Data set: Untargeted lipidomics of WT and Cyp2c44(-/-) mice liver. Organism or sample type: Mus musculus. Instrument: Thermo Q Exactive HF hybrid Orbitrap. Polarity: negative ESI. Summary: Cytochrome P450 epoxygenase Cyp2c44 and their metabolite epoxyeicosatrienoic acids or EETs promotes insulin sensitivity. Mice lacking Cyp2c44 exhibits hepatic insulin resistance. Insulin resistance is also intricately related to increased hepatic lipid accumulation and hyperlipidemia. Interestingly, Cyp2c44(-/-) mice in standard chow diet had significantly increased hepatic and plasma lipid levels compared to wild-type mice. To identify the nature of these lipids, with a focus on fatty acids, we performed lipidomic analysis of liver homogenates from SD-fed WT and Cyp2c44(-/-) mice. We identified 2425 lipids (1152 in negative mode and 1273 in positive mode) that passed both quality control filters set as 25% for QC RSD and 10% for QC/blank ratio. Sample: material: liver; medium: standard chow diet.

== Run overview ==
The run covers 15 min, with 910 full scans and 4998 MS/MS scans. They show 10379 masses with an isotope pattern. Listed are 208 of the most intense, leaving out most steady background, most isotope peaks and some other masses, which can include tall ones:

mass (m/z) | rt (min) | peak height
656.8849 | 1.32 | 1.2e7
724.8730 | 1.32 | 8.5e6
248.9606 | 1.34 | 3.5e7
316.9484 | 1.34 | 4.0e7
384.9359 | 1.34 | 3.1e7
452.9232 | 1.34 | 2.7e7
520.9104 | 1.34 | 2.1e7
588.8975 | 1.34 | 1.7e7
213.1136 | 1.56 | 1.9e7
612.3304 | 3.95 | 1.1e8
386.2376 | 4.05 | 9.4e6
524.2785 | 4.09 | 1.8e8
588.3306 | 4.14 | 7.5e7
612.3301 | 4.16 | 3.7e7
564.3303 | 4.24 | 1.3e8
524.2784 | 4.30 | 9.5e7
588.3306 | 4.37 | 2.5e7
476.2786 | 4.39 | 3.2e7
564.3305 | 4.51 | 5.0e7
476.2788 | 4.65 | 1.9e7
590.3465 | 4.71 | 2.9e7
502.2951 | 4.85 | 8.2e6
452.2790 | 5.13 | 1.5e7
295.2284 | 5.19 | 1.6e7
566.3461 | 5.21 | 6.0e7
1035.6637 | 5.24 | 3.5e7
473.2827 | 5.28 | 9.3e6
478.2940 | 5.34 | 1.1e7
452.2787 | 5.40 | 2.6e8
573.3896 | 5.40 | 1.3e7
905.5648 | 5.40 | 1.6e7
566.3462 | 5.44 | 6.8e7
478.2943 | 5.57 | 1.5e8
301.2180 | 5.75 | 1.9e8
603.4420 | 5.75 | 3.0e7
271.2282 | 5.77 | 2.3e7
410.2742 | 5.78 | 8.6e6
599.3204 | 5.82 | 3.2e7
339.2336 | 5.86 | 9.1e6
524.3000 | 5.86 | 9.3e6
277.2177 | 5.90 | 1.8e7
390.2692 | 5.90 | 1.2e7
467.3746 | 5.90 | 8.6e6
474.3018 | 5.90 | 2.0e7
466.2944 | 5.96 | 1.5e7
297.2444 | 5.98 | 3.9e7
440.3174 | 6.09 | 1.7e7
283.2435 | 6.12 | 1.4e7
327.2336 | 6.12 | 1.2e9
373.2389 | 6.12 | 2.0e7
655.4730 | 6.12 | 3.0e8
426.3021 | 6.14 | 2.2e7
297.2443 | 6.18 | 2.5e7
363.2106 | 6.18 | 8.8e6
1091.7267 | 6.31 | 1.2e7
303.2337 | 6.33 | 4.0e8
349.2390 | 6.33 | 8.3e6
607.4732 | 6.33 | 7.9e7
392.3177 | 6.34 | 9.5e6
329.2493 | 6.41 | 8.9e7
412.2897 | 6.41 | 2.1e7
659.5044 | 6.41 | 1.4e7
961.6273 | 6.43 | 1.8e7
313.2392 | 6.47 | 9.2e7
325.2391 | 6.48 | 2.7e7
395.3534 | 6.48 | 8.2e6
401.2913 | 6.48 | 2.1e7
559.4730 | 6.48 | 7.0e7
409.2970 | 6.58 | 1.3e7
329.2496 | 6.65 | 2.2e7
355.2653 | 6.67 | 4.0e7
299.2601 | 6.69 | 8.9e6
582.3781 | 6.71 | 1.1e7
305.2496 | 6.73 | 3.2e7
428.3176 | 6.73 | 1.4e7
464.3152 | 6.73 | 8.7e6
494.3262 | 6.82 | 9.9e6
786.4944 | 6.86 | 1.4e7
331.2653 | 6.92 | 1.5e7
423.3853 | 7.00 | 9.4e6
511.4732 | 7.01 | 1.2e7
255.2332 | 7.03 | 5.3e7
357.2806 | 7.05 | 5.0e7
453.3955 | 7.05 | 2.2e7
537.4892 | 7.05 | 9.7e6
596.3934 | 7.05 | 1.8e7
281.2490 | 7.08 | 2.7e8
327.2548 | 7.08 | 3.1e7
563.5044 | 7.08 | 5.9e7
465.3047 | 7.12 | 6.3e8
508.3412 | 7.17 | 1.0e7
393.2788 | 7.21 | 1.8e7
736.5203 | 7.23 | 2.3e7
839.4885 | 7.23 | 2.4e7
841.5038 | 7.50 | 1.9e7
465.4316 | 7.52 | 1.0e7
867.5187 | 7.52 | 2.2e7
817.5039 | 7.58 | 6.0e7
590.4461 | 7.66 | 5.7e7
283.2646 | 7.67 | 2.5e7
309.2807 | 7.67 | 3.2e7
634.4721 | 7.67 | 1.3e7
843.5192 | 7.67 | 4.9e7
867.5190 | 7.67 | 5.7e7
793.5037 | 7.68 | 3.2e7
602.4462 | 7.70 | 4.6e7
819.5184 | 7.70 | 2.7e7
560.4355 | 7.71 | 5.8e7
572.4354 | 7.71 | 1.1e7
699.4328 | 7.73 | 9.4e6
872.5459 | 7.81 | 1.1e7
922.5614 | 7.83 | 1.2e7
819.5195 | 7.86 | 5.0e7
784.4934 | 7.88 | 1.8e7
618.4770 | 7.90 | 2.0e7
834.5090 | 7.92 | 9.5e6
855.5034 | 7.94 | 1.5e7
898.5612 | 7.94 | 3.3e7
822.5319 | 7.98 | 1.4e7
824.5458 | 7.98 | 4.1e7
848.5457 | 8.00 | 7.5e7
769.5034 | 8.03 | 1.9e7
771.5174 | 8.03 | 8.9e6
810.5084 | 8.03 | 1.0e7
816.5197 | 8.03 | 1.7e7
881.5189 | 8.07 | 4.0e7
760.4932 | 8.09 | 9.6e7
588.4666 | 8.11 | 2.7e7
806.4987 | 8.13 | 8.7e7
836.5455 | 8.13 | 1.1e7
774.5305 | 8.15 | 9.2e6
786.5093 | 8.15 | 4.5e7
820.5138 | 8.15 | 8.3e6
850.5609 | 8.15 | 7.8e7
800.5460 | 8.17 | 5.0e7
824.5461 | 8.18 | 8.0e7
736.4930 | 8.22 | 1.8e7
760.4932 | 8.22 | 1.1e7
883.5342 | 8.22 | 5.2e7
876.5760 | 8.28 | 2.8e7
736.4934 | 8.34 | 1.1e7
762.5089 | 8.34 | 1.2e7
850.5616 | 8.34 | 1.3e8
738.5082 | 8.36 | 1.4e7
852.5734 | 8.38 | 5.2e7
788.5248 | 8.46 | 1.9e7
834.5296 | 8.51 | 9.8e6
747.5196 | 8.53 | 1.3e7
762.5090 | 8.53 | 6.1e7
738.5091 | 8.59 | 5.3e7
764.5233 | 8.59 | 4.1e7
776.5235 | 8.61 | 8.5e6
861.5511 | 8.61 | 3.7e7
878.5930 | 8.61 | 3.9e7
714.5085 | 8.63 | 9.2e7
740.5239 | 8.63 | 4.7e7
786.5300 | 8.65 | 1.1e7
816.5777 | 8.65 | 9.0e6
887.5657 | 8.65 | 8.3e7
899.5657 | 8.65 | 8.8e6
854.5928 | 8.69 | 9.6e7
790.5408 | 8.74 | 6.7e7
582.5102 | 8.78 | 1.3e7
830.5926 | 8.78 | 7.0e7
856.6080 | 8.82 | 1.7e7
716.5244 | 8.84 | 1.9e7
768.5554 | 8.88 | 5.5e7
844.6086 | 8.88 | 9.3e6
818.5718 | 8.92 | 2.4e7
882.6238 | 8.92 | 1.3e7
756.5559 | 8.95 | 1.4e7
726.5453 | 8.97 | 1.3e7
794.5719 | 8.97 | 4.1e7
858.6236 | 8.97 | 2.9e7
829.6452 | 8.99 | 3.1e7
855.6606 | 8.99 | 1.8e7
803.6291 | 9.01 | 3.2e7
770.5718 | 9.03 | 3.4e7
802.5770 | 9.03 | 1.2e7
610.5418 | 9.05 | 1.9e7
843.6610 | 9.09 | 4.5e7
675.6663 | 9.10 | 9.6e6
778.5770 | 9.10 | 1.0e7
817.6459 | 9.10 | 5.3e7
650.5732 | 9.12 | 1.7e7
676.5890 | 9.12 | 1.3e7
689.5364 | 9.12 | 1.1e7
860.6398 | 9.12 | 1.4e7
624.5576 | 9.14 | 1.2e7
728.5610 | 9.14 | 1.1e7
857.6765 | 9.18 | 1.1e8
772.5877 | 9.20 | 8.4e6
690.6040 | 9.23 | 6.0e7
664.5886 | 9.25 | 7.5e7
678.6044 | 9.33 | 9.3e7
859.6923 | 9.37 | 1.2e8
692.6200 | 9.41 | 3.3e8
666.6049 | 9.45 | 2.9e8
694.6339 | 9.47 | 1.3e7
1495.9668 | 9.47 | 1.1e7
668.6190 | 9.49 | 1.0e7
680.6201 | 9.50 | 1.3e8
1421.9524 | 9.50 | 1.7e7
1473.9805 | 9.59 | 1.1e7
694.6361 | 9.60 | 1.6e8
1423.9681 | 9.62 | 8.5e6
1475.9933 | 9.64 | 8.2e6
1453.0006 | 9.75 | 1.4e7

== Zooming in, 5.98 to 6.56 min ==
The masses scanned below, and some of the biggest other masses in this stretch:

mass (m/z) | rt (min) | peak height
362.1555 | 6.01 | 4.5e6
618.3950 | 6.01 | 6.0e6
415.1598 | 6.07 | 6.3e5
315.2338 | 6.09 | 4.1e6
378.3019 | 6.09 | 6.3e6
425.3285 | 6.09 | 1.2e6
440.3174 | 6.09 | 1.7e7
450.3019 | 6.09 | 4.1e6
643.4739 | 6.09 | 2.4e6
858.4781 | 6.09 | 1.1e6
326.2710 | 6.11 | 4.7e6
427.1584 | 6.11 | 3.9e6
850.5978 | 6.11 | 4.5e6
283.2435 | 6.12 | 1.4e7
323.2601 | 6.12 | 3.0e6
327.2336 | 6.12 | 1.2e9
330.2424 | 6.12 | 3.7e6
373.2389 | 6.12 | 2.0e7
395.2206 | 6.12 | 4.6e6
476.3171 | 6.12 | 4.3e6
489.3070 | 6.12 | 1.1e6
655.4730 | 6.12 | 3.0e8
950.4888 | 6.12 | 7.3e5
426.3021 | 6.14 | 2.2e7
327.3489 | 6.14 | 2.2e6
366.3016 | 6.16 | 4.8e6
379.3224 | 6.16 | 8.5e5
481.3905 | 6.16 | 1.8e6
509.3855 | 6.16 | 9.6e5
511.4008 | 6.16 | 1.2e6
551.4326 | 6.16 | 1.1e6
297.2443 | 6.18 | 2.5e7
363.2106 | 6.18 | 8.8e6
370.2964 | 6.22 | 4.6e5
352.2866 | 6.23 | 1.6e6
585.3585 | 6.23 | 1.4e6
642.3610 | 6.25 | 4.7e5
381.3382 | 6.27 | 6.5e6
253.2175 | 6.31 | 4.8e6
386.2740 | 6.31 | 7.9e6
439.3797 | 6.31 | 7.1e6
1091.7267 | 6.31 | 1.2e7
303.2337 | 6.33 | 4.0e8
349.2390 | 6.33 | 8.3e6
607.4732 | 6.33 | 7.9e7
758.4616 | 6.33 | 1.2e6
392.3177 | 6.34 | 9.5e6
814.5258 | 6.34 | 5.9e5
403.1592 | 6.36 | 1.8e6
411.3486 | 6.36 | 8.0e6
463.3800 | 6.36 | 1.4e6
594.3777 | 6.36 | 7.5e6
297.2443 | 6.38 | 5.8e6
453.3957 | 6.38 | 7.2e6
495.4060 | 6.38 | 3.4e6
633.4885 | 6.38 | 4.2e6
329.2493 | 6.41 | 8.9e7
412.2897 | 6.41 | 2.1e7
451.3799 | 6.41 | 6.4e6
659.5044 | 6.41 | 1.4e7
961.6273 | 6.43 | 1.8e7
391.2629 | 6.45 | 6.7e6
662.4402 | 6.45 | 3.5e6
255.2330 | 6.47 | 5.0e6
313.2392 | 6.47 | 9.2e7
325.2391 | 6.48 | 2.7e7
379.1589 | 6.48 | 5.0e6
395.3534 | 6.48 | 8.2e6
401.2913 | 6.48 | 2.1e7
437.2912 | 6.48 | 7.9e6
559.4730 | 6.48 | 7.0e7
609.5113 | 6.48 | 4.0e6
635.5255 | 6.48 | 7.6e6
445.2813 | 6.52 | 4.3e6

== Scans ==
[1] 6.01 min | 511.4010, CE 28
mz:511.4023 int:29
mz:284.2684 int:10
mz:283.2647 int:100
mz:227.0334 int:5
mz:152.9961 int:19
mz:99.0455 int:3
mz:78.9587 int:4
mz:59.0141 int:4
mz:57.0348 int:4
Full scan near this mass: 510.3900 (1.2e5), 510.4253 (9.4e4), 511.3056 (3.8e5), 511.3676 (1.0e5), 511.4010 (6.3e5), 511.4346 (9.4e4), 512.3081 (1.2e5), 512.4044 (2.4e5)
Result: The ion is C30H55O6-.
Peak formulas, by exact mass: m/z 283.2647 C18H35O2-; m/z 511.4023 precursor

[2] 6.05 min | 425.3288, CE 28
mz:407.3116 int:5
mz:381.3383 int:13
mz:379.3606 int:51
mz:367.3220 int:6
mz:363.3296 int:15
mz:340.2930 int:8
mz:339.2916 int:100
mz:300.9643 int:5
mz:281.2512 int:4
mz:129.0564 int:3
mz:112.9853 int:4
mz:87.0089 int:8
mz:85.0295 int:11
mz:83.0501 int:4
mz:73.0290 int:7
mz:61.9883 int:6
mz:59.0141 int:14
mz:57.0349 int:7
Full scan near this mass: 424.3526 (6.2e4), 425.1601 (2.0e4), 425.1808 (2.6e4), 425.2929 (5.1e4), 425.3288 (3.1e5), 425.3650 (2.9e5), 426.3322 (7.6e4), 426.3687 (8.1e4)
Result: Fragments with one fitting formula: 87.0089 C3H3O3-, 85.0295 C4H5O2-, 73.0290 C3H5O2-, 59.0141 C2H3O2-, 57.0349 C3H5O-. No formula scored well. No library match. The spectrum may be mixed.

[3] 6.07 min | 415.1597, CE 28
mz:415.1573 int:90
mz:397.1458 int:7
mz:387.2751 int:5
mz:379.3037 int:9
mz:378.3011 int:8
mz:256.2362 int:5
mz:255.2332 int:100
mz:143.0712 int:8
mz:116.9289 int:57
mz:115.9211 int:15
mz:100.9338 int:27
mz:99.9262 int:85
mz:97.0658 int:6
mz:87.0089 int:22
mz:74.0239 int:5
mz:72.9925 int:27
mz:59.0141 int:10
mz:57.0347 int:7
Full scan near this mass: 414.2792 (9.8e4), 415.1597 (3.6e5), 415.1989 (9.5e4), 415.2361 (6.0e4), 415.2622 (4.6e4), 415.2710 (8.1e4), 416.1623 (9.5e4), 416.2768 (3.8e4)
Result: Fragments with one fitting formula: 143.0712 C7H11O3-, 97.0658 C6H9O-, 87.0089 C3H3O3-, 59.0141 C2H3O2-, 57.0347 C3H5O-. No formula scored well. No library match.

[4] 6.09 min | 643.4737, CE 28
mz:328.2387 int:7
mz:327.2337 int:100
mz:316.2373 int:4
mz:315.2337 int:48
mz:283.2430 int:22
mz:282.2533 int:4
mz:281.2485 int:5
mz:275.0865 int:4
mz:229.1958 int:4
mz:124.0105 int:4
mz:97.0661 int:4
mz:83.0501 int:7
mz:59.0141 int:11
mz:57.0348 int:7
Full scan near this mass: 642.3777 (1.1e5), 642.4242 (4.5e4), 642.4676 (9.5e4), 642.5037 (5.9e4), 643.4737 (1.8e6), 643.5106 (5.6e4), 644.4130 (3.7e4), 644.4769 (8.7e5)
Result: Fragments with one fitting formula: 83.0501 C5H7O-, 59.0141 C2H3O2-, 57.0348 C3H5O-. No formula scored well. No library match.

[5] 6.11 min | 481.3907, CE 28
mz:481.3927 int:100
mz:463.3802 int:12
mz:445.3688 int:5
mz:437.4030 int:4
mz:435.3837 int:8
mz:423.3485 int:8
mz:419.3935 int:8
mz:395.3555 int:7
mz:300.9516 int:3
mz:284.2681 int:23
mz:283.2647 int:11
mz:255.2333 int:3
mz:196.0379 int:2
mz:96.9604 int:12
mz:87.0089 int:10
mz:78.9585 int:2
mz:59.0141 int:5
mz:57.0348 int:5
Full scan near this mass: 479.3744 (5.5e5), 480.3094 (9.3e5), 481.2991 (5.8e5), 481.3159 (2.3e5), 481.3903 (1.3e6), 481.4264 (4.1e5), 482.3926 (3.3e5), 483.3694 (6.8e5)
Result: Ion formula probably C29H53O5-.
Peak formulas, by exact mass: m/z 57.0348 C3H5O-; m/z 59.0141 C2H3O2-; m/z 87.0089 C3H3O3-; m/z 255.2333 C16H31O2-; m/z 283.2647 C18H35O2-; m/z 423.3485 C26H47O4- (C3H6O lost); m/z 435.3837 C28H51O3- (CH2O2 lost); m/z 445.3688 C29H49O3- (2 H2O lost); m/z 463.3802 C29H51O4- (H2O lost); m/z 481.3927 precursor

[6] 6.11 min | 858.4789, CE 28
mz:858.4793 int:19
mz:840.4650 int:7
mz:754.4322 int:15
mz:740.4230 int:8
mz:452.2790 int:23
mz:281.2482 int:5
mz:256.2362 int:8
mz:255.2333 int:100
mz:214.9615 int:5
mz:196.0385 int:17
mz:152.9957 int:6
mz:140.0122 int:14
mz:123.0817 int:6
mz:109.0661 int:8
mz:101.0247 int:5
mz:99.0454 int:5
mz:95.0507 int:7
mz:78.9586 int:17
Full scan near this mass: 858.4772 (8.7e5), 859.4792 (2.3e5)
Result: Fragments with one fitting formula: 123.0817 C8H11O-, 109.0661 C7H9O-, 99.0454 C5H7O2-, 95.0507 C6H7O-. No formula scored well. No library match.

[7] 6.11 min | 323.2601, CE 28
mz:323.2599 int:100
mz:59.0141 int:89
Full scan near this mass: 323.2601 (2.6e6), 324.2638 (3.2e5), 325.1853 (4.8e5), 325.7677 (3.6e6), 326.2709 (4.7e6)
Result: Ion formula probably C20H35O3-.
Peak formulas, by exact mass: m/z 59.0141 C2H3O2-; m/z 323.2599 precursor

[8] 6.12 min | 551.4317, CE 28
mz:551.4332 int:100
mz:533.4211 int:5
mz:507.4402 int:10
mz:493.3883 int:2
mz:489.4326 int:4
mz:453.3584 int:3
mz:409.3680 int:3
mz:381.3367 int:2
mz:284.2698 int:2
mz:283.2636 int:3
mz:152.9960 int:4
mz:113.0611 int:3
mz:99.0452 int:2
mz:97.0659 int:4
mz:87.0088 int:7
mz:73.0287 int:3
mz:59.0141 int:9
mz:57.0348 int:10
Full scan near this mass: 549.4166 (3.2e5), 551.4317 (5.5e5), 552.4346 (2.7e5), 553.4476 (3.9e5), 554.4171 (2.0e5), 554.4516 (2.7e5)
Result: The ion is C33H59O6-.
Peak formulas, by exact mass: m/z 57.0348 C3H5O-; m/z 59.0141 C2H3O2-; m/z 73.0287 C3H5O2-; m/z 87.0088 C3H3O3-; m/z 97.0659 C6H9O-; m/z 99.0452 C5H7O2-; m/z 113.0611 C6H9O2-; m/z 283.2636 C18H35O2-; m/z 381.3367 C24H45O3-; m/z 409.3680 C26H49O3-; m/z 453.3584 C27H49O5- (C6H10O lost); m/z 489.4326 C32H57O3- (CH2O3 lost); m/z 533.4211 C33H57O5- (H2O lost); m/z 551.4332 precursor

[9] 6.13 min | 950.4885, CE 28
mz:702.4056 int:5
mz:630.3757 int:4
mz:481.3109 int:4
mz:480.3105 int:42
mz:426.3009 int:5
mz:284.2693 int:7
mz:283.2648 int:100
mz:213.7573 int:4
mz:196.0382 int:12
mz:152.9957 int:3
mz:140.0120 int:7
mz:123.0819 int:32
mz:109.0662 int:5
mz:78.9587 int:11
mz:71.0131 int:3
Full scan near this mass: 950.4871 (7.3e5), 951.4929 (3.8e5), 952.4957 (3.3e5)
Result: Fragments with one fitting formula: 123.0819 C8H11O-, 109.0662 C7H9O-. No formula scored well. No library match.

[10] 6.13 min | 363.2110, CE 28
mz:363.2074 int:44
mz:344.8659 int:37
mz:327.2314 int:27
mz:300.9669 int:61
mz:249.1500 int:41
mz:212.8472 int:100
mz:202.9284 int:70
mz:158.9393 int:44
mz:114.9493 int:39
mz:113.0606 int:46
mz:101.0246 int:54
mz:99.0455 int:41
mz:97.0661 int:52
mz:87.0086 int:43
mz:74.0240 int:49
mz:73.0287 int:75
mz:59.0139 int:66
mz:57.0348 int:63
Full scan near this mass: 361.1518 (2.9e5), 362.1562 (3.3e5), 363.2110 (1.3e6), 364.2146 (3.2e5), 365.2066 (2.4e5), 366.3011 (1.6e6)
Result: The ion is C22H32ClO2-. Another ion of the same compound would help confirm this. Much of the strong signal is not assigned to this ion.

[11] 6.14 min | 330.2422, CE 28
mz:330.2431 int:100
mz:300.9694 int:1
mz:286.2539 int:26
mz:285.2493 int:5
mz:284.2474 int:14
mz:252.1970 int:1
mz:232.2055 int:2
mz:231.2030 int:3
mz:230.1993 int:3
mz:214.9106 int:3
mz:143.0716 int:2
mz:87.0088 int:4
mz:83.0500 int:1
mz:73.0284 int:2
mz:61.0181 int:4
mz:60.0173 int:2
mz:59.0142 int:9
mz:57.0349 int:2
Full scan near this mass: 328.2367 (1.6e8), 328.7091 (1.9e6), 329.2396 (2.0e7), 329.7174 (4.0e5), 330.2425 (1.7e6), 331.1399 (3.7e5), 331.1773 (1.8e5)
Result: Fragments with one fitting formula: 87.0088 C3H3O3-, 83.0500 C5H7O-, 59.0142 C2H3O2-, 57.0349 C3H5O-. No formula scored well. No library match.

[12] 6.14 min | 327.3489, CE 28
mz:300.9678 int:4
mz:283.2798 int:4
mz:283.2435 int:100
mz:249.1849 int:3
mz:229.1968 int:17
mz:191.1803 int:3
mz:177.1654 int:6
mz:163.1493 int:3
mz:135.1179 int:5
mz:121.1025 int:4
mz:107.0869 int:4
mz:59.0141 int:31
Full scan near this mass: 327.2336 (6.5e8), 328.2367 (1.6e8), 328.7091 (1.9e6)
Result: Fragments with one fitting formula: 59.0141 C2H3O2-. No formula scored well. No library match. The spectrum may be mixed.

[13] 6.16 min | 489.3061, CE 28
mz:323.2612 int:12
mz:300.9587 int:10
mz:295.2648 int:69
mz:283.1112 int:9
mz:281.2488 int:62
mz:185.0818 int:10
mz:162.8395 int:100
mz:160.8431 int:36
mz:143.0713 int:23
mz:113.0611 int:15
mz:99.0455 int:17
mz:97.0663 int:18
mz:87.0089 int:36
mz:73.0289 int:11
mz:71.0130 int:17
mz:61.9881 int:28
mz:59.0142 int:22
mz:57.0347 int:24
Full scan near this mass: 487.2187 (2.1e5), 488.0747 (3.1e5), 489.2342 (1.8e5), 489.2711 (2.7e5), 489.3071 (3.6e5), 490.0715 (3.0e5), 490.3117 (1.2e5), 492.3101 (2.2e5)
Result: Ion formula probably C25H45O9-. The spectrum may be mixed.
Peak formulas, by exact mass: m/z 57.0347 C3H5O-; m/z 59.0142 C2H3O2-; m/z 71.0130 C3H3O2-; m/z 73.0289 C3H5O2-; m/z 87.0089 C3H3O3-; m/z 97.0663 C6H9O-; m/z 99.0455 C5H7O2-; m/z 113.0611 C6H9O2-; m/z 143.0713 C7H11O3-; m/z 185.0818 C9H13O4-; m/z 281.2488 C18H33O2-; m/z 295.2648 C19H35O2-

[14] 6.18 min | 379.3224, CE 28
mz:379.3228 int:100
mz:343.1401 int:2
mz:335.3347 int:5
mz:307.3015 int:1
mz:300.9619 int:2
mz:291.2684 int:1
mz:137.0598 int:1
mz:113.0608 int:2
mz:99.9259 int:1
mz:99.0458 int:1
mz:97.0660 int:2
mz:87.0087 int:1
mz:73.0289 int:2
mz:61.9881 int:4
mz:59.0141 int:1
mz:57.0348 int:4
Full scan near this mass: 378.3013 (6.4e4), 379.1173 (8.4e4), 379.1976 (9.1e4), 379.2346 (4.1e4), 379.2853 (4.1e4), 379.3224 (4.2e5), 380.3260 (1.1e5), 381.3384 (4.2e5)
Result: Ion formula probably C24H43O3-.

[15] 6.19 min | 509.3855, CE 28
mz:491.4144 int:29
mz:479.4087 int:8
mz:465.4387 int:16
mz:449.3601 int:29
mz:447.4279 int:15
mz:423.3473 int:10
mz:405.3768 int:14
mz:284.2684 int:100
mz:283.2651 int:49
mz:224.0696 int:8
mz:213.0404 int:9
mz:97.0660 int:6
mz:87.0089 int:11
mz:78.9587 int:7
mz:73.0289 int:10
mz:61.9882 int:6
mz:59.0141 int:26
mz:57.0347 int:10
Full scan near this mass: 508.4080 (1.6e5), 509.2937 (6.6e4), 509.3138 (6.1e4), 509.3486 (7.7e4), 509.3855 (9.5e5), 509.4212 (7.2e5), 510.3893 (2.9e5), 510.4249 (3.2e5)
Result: Ion formula probably C30H53O6-. Another ion of the same compound would help confirm this.

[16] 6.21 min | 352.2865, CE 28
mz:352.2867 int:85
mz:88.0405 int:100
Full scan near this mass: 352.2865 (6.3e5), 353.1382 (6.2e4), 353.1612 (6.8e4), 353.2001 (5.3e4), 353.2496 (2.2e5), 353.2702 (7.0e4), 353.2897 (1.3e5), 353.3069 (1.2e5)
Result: Ion C21H38NO3-, likely [M-H]- of C21H39NO3; structure open.
Peak formulas, by exact mass: m/z 88.0405 C3H6NO2-; m/z 352.2867 precursor

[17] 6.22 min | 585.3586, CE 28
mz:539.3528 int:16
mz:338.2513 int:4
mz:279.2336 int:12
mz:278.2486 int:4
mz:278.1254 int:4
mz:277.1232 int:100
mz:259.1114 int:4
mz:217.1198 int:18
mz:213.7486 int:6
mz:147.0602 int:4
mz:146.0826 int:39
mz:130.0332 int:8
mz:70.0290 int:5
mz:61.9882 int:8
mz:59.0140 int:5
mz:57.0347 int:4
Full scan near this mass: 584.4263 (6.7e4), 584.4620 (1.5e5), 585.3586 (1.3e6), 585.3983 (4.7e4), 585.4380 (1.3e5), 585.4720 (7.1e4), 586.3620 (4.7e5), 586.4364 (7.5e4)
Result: Ion formula probably C30H53N2O7S-.
Peak formulas, by exact mass: m/z 57.0347 C3H5O-; m/z 59.0140 C2H3O2-; m/z 70.0290 C3H4NO-; m/z 130.0332 C5H8NOS-; m/z 146.0826 C6H12NO3-; m/z 217.1198 C9H17N2O4-; m/z 278.2486 C18H32NO-; m/z 279.2336 C18H31O2-; m/z 539.3528 C29H51N2O5S- (CH2O2 lost)

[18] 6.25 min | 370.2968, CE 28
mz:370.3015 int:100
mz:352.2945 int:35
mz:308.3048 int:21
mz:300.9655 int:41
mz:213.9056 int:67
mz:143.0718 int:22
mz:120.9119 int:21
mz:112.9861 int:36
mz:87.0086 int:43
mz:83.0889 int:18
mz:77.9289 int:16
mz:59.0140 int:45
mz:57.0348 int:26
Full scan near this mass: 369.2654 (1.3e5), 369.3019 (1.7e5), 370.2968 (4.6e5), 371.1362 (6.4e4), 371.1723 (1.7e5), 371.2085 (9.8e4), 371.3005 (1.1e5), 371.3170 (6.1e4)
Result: Fragments with one fitting formula: 143.0718 C7H11O3-, 87.0086 C3H3O3-, 59.0140 C2H3O2-, 57.0348 C3H5O-. No formula scored well. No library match.

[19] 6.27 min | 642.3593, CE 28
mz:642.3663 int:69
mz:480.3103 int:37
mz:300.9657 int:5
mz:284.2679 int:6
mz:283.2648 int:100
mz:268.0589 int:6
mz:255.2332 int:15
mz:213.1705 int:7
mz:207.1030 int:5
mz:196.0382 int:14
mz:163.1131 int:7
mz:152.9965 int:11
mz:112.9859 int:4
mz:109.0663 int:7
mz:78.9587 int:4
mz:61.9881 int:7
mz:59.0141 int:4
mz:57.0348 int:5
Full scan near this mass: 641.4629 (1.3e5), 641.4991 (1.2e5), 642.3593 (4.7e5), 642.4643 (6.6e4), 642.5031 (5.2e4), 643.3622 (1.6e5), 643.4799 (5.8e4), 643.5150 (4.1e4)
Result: Fragments with one fitting formula: 163.1131 C11H15O-, 109.0663 C7H9O-, 57.0348 C3H5O-. No formula scored well. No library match.

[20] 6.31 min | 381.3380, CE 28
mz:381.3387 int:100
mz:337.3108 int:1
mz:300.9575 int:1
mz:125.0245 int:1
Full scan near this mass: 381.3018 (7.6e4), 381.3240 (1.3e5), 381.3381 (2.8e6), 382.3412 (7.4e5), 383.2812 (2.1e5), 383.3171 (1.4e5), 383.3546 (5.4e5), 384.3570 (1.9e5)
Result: The ion is C24H45O3-.

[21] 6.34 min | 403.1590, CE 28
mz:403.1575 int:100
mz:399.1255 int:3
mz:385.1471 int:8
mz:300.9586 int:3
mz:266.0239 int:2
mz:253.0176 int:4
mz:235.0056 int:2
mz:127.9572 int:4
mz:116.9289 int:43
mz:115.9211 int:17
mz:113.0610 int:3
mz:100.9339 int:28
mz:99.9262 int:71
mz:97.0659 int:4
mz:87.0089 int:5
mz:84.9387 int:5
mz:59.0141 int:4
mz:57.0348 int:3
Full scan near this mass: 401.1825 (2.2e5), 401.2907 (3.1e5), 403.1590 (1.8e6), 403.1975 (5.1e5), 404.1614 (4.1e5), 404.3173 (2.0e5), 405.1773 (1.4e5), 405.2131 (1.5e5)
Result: Fragments with one fitting formula: 97.0659 C6H9O-, 87.0089 C3H3O3-, 59.0141 C2H3O2-. No formula scored well. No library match.

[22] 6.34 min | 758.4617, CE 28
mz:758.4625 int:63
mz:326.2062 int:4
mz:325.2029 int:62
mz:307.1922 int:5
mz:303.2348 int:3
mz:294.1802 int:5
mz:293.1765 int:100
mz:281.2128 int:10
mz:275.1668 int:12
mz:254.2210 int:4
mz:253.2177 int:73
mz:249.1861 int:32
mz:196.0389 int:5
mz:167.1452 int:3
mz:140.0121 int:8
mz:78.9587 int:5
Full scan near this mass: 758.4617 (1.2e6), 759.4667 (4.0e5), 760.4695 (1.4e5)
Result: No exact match. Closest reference: PE 34:3;O3 ([M-H]- 760.4770), shifted by -2.0157 (-H2). (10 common, 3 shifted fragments) Likely C39H70NO11P, observed as [M-H]-. Most simply two fewer hydrogens (one more ring or double bond), position undetermined. The scaffold is a hypothesis.
Peak formulas, by exact mass: m/z 196.0389 C5H11NO5P-; m/z 249.1861 C16H25O2-; m/z 253.2177 C16H29O2-; m/z 281.2128 C17H29O3-; m/z 293.1765 C17H25O4-; m/z 307.1922 C18H27O4-; m/z 325.2029 C18H29O5-; m/z 758.4625 precursor

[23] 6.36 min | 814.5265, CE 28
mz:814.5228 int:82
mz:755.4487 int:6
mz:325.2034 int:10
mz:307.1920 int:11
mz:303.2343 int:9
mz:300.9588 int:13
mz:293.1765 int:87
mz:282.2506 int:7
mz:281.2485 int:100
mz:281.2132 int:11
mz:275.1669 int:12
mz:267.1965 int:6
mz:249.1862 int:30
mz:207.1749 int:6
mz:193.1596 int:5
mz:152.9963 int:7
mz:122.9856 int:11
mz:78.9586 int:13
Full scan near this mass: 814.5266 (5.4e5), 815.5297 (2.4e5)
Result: Ion formula probably C43H77NO11P-.
Peak formulas, by exact mass: m/z 78.9586 O3P-; m/z 122.9856 C2H4O4P-; m/z 152.9963 C3H6O5P-; m/z 193.1596 C13H21O-; m/z 207.1749 C14H23O-; m/z 249.1862 C16H25O2-; m/z 267.1965 C16H27O3-; m/z 281.2132 C17H29O3-; m/z 281.2485 C18H33O2-; m/z 293.1765 C17H25O4-; m/z 303.2343 C20H31O2-; m/z 307.1920 C18H27O4-; m/z 325.2034 C18H29O5-; m/z 755.4487 C40H68O11P- (C3H9N lost); m/z 814.5228 precursor

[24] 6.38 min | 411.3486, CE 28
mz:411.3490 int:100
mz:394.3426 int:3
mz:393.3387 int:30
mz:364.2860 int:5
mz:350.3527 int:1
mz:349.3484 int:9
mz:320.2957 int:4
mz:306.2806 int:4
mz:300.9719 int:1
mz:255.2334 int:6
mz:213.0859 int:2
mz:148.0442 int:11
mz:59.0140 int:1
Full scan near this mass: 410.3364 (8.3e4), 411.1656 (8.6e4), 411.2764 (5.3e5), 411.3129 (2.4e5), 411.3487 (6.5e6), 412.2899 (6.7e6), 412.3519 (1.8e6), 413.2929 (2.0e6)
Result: The ion is C25H47O4-. A better scan would help confirm this.
Peak formulas, by exact mass: m/z 255.2334 C16H31O2-; m/z 349.3484 C24H45O- (CH2O3 lost); m/z 393.3387 C25H45O3- (H2O lost); m/z 411.3490 precursor

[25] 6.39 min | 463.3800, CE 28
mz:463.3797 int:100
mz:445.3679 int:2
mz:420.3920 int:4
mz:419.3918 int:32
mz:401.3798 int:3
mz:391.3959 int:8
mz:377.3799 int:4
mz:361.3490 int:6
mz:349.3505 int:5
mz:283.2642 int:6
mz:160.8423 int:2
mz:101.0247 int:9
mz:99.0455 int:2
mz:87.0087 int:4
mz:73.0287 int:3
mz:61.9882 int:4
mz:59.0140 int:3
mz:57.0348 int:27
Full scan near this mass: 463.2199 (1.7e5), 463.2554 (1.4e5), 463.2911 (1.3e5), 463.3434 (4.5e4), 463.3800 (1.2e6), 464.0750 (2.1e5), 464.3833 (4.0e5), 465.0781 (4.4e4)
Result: The ion is C29H51O4-.
Peak formulas, by exact mass: m/z 57.0348 C3H5O-; m/z 59.0140 C2H3O2-; m/z 73.0287 C3H5O2-; m/z 87.0087 C3H3O3-; m/z 99.0455 C5H7O2-; m/z 101.0247 C4H5O3-; m/z 283.2642 C18H35O2-; m/z 361.3490 C25H45O-; m/z 377.3799 C26H49O- (C3H2O3 lost); m/z 391.3959 C27H51O- (C2O3 lost); m/z 401.3798 C28H49O- (CH2O3 lost); m/z 445.3679 C29H49O3- (H2O lost); m/z 463.3797 precursor

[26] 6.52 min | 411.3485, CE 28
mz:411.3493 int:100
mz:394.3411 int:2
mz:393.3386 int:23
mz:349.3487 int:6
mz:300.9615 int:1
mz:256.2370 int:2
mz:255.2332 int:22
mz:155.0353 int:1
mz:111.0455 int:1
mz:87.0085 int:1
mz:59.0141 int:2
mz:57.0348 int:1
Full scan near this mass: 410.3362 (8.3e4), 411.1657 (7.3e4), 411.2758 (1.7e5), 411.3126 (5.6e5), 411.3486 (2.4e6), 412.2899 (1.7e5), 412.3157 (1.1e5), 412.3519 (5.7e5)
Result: The ion is C25H47O4-.
Peak formulas, by exact mass: m/z 59.0141 C2H3O2-; m/z 87.0085 C3H3O3-; m/z 255.2332 C16H31O2-; m/z 349.3487 C24H45O- (CH2O3 lost); m/z 393.3386 C25H45O3- (H2O lost); m/z 411.3493 precursor

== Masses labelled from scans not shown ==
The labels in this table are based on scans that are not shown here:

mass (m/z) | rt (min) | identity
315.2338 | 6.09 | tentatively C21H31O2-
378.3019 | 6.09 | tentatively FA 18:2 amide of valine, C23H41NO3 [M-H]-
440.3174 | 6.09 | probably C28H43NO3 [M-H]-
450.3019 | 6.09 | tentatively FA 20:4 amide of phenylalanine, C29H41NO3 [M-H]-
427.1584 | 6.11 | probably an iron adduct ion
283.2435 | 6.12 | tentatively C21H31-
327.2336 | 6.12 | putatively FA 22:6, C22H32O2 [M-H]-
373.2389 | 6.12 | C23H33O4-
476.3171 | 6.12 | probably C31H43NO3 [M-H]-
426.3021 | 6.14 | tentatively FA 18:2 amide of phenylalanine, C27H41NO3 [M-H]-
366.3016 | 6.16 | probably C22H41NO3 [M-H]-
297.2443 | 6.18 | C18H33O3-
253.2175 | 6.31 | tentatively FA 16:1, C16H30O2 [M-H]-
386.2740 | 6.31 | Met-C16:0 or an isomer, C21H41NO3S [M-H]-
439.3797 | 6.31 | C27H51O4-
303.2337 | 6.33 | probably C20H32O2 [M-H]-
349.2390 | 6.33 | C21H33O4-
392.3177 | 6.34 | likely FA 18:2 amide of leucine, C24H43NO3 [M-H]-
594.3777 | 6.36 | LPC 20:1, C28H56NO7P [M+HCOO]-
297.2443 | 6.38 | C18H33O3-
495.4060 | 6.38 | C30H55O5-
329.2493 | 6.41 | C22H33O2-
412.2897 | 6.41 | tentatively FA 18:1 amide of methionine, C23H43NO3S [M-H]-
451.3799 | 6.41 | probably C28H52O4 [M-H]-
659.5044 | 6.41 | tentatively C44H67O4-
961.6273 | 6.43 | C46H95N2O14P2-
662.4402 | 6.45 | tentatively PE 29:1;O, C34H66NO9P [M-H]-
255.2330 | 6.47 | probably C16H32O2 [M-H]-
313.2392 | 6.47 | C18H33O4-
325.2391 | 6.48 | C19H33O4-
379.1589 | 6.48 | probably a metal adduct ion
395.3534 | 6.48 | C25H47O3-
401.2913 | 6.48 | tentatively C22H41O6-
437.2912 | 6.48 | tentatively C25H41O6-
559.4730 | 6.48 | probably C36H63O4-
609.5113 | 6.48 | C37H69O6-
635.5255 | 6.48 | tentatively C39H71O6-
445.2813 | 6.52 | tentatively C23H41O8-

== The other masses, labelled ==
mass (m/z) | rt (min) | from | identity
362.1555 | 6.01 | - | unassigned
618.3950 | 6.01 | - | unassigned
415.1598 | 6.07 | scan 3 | unassigned
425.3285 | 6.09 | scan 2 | unassigned
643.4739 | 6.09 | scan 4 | unassigned
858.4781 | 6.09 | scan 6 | unassigned
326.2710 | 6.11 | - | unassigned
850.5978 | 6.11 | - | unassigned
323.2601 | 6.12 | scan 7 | tentatively C20H35O3-
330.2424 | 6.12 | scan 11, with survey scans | probably an isotope peak of 327.2336
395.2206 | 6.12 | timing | probably [M-H+HCOONa]- of the molecule that gives 327.2336 (putatively FA 22:6)
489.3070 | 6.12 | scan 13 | tentatively C25H45O9- (the spectrum may be mixed)
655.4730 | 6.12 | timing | probably [2M-H]- of the molecule that gives 327.2336 (putatively FA 22:6)
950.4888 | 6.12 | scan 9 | unassigned
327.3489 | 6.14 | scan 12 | unassigned
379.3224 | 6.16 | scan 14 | tentatively C24H43O3-
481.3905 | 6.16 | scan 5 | tentatively C29H53O5-
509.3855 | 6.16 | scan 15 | tentatively C30H53O6-
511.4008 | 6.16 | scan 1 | C30H55O6-
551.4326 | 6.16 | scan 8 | C33H59O6-
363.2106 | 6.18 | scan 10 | probably C22H32ClO2- (the spectrum may be mixed)
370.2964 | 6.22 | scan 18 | unassigned
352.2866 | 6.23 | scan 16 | probably C21H39NO3 [M-H]-
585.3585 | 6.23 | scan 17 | tentatively C30H53N2O7S-
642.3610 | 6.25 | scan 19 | unassigned
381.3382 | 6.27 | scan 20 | probably C24H45O3-
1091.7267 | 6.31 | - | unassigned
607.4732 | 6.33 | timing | probably [2M-H]- of the molecule that gives 303.2337 (C20H32O2)
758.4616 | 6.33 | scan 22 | probably C39H70NO11P [M-H]-
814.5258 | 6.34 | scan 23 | tentatively C43H77NO11P-
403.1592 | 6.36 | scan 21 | unassigned
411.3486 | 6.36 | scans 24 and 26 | probably C25H47O4-
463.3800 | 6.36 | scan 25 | C29H51O4-
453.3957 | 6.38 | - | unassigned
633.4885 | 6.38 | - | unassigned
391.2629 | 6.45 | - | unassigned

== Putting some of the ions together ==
- At 6.12 min, 3 masses probably come from one molecule, putatively FA 22:6 (C22H32O2): 327.2336 [M-H]-, 395.2206 [M-H+HCOONa]- and 655.4730 [2M-H]-.
- At 6.33 min, 2 masses probably come from one molecule, C20H32O2: 303.2337 [M-H]- and 607.4732 [2M-H]-.